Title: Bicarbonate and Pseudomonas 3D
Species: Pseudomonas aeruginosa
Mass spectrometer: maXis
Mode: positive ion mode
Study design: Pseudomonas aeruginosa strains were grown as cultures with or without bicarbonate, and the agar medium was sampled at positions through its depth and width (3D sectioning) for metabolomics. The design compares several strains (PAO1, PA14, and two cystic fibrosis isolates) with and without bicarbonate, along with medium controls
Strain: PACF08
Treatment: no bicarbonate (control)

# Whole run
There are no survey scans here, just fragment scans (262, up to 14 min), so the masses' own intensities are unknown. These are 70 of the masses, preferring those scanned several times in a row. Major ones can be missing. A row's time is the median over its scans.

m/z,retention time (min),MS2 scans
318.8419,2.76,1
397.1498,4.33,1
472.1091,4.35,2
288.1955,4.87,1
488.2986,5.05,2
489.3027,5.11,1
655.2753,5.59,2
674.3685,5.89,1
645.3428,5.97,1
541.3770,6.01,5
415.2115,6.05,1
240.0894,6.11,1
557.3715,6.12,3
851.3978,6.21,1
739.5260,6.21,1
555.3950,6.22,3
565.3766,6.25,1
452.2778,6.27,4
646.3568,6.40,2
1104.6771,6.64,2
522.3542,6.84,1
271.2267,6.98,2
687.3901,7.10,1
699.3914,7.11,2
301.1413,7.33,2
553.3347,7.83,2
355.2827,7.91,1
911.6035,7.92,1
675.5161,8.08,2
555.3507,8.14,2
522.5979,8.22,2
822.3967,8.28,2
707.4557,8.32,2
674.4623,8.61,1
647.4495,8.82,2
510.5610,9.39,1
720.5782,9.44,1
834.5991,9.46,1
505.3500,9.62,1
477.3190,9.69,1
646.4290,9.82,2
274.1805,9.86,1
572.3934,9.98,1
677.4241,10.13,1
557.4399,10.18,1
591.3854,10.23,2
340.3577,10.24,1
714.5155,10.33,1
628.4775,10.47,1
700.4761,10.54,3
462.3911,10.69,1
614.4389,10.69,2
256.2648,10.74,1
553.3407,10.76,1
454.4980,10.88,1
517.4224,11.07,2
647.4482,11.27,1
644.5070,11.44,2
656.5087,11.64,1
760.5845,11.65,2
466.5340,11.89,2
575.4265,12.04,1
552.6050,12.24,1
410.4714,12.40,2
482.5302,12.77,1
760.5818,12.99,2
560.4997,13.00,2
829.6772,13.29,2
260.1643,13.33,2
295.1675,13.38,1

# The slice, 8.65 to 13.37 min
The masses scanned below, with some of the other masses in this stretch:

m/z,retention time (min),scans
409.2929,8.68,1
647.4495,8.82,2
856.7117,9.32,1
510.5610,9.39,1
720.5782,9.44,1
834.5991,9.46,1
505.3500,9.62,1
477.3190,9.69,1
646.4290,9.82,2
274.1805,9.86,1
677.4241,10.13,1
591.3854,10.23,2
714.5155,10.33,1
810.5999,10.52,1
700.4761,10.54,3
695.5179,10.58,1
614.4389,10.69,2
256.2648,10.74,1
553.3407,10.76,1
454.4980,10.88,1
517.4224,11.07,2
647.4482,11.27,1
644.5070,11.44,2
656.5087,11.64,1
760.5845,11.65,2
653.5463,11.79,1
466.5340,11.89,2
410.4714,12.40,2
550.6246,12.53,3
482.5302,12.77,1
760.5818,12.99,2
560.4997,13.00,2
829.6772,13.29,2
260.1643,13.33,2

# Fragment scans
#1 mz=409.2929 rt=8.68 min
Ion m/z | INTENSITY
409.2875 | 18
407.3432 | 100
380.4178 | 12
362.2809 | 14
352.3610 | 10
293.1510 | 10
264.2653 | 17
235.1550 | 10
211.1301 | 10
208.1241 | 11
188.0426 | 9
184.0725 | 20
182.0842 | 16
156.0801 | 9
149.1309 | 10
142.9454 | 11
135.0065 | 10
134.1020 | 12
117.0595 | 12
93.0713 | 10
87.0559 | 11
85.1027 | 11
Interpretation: Fragments with one fitting formula: 156.0801 C11H10N+, 87.0559 C3H7N2O+. Formula: undetermined. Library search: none.

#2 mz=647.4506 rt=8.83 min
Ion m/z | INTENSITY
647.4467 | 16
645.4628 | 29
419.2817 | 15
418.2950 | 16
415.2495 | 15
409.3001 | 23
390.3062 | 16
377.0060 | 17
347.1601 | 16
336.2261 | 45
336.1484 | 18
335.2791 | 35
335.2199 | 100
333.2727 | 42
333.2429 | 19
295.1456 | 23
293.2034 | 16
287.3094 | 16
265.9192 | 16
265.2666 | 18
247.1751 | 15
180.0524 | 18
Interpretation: Ion formula probably C36H64NaO8+. This scan alone may not settle the call.

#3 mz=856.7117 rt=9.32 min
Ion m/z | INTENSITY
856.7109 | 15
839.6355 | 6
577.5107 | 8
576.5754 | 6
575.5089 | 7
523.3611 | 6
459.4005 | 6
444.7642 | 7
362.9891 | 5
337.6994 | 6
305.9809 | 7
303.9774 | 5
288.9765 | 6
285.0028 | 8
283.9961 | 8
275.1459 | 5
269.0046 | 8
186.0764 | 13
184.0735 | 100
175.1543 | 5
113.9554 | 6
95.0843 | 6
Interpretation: Lipid: PC O-42:2 (C50H98NO7P, [M+H]+). Sum composition; the individual chains are not resolved.
Fragment ions: 856.7109 = C50H99NO7P+ precursor; 184.0735 = C5H15NO4P+; 95.0843 = C7H11+

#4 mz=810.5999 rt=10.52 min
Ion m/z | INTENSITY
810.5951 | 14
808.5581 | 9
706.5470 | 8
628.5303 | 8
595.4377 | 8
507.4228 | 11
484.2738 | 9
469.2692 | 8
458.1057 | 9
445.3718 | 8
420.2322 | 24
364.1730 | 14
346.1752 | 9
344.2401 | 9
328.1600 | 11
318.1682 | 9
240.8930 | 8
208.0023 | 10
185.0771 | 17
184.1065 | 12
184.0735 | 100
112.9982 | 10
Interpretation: PC 38:4, C46H84NO8P, [M+H]+; phosphatidylcholine by its class-specific fragments.
Fragment ions: 810.5951 = C46H85NO8P+ precursor; 706.5470 = C42H77NO5P+; 628.5303 = C40H70NO4+; 469.2692 = C25H42O6P+; 346.1752 = C16H29NO5P+; 344.2401 = C18H34NO5+; 184.0735 = C5H15NO4P+

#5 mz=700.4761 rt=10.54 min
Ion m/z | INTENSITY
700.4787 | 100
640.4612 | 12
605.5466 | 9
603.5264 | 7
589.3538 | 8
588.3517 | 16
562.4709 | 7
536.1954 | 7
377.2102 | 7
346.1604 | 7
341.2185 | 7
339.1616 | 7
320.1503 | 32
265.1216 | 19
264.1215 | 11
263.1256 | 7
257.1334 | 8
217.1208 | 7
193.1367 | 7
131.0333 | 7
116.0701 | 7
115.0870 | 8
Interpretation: Fragments with one fitting formula: 116.0701 C5H10NO2+, 115.0870 C5H11N2O+. Formula: undetermined. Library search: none.

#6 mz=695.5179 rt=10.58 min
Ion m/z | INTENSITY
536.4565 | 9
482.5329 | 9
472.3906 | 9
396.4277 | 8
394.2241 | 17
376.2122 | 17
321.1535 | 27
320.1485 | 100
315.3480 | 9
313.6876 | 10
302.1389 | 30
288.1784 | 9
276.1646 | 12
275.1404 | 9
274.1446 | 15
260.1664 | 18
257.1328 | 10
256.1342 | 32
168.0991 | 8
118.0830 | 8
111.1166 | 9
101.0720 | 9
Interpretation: Fragments with one fitting formula: 111.1166 C8H15+, 101.0720 C4H9N2O+. Formula: undetermined. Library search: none.

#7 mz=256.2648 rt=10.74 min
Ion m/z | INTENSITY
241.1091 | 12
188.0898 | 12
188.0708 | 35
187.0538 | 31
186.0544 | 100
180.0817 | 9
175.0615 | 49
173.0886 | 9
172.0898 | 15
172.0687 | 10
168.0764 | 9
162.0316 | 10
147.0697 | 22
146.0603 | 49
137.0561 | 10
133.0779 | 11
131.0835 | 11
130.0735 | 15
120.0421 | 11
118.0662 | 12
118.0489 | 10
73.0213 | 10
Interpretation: Formula: undetermined. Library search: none.

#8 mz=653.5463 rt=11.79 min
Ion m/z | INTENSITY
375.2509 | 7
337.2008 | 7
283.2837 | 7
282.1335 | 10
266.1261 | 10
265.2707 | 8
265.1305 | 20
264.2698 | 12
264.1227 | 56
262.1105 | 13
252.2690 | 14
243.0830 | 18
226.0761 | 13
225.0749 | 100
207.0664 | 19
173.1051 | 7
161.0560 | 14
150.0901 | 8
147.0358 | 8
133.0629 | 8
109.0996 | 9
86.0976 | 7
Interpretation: Fragments with one fitting formula: 86.0976 C5H12N+. Formula: undetermined. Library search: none.

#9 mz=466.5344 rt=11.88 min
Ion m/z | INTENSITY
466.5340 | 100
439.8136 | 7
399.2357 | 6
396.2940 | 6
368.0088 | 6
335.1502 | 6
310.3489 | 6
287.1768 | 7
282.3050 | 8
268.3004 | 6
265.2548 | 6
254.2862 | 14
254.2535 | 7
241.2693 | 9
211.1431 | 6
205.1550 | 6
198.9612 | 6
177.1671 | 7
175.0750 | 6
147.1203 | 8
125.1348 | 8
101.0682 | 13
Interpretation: Ion formula probably C32H68N+.

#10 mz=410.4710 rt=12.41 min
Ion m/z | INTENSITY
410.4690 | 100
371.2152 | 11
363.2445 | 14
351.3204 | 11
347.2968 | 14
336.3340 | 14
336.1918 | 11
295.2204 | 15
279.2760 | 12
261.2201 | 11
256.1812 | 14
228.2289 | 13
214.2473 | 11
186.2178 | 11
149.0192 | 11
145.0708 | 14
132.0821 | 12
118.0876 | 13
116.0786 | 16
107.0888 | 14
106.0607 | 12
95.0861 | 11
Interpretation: Ion formula probably C28H60N+. This scan alone may not settle the call. Some main peaks are unassigned, so the spectrum may be mixed.

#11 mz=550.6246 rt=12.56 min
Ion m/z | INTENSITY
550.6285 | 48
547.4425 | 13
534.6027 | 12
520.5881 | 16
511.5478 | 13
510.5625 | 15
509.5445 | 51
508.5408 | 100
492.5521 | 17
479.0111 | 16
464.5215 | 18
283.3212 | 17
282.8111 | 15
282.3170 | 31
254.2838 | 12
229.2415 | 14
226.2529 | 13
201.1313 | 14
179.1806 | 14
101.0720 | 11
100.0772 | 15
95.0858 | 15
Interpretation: Ion formula probably C38H80N+. This scan alone may not settle the call. Some main peaks are unassigned, so the spectrum may be mixed.

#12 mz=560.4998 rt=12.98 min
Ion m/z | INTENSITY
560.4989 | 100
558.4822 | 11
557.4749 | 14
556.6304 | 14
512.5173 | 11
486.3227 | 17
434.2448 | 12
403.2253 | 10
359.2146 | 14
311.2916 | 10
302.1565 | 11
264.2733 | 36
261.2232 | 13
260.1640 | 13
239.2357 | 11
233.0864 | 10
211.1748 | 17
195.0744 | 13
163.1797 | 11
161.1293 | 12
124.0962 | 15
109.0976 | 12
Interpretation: The ion is C34H67NNaO3+. Another ion of the same compound would help confirm this.

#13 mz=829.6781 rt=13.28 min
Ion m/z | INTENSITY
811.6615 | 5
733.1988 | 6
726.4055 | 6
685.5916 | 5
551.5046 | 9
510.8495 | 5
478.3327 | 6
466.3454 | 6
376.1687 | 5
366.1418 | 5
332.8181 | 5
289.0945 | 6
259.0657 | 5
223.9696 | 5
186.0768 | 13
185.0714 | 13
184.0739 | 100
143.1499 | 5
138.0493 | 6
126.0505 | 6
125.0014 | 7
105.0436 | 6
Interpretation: Ion C47H94N2O7P+, likely [M+H]+ of C47H93N2O7P; structure open.
Fragment ions: 811.6615 = C47H92N2O6P+ (H2O lost); 184.0739 = C5H15NO4P+; 105.0436 = C6H5N2+

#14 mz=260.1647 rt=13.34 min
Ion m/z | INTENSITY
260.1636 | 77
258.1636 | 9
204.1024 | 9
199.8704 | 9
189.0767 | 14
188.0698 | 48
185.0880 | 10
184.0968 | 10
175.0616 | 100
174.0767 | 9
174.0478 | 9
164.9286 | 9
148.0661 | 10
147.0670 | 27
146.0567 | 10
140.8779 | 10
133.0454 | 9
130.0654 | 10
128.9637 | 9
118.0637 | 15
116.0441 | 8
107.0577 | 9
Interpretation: [M+H]+ of C16H21NO2; a weak lead is 2-heptyl-3-hydroxy-4(1H)-Quinolone, CCCCCCCc1nc2ccccc2c(O)c1O or something close to it. Likely class: Quinolines and derivatives.
Fragment ions: 260.1636 = C16H22NO2+ precursor; 204.1024 = C12H14NO2+ (C4H8 lost); 189.0767 = C11H11NO2+•; 188.0698 = C11H10NO2+ (C5H12 lost); 175.0616 = C10H9NO2+•; 147.0670 = C9H9NO+•; 130.0654 = C9H8N+; 118.0637 = C8H8N+
Chance of each structure for C16H21NO2 [M+H]+: 2-heptyl-3-hydroxy-4(1H)-Quinolone, CCCCCCCc1nc2ccccc2c(O)c1O: 0.43; not listed: 0.57

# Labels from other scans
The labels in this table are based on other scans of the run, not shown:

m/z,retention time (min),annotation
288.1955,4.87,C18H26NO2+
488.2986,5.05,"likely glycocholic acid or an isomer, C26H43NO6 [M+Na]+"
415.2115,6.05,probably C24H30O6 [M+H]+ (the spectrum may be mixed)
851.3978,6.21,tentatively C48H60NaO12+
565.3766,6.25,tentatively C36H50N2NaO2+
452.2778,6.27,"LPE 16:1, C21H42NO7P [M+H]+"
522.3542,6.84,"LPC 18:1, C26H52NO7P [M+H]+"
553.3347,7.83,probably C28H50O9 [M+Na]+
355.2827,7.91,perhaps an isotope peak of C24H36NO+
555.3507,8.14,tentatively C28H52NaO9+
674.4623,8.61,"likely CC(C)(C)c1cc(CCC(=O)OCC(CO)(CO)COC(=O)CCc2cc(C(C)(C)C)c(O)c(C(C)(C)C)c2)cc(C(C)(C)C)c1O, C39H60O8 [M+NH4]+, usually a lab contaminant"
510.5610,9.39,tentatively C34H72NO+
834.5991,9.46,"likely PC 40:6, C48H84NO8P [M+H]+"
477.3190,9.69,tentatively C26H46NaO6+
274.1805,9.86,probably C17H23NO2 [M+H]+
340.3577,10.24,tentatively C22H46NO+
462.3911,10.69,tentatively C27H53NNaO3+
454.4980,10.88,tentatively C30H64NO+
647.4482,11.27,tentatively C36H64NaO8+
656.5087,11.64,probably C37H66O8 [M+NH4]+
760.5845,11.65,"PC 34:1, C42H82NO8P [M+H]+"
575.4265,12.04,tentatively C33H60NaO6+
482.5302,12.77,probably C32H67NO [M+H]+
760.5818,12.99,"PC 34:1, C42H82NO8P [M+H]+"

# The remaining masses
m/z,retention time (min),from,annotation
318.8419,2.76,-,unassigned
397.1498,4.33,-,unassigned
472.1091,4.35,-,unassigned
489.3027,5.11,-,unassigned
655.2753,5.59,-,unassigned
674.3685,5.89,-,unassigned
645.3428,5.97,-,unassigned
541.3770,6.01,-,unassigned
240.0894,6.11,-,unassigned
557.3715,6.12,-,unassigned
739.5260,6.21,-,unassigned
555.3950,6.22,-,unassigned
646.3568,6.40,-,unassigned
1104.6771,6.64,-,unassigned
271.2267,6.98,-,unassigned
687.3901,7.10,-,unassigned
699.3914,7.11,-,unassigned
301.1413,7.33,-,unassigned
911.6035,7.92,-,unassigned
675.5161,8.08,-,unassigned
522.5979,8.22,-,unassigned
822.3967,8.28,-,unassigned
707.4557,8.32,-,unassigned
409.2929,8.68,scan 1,unassigned
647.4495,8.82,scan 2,tentatively C36H64NaO8+
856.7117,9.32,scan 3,"PC O-42:2, C50H98NO7P [M+H]+"
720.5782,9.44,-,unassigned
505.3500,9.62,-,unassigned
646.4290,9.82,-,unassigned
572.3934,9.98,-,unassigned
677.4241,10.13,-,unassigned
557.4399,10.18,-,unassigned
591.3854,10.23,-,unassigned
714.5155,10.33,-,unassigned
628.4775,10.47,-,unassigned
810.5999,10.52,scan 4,"PC 38:4, C46H84NO8P [M+H]+"
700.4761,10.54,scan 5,unassigned
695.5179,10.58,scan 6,unassigned
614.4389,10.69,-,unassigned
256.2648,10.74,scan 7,unassigned
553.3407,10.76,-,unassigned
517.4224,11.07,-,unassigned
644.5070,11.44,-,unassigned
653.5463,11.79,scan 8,unassigned
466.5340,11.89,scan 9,tentatively C32H68N+
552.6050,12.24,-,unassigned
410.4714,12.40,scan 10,tentatively C28H60N+ (the spectrum may be mixed)
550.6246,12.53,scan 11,tentatively C38H80N+ (the spectrum may be mixed)
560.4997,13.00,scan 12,probably C34H67NNaO3+
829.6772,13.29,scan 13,probably C47H93N2O7P [M+H]+
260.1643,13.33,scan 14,"tentatively 2-heptyl-3-hydroxy-4(1H)-Quinolone or an isomer, C16H21NO2 [M+H]+"
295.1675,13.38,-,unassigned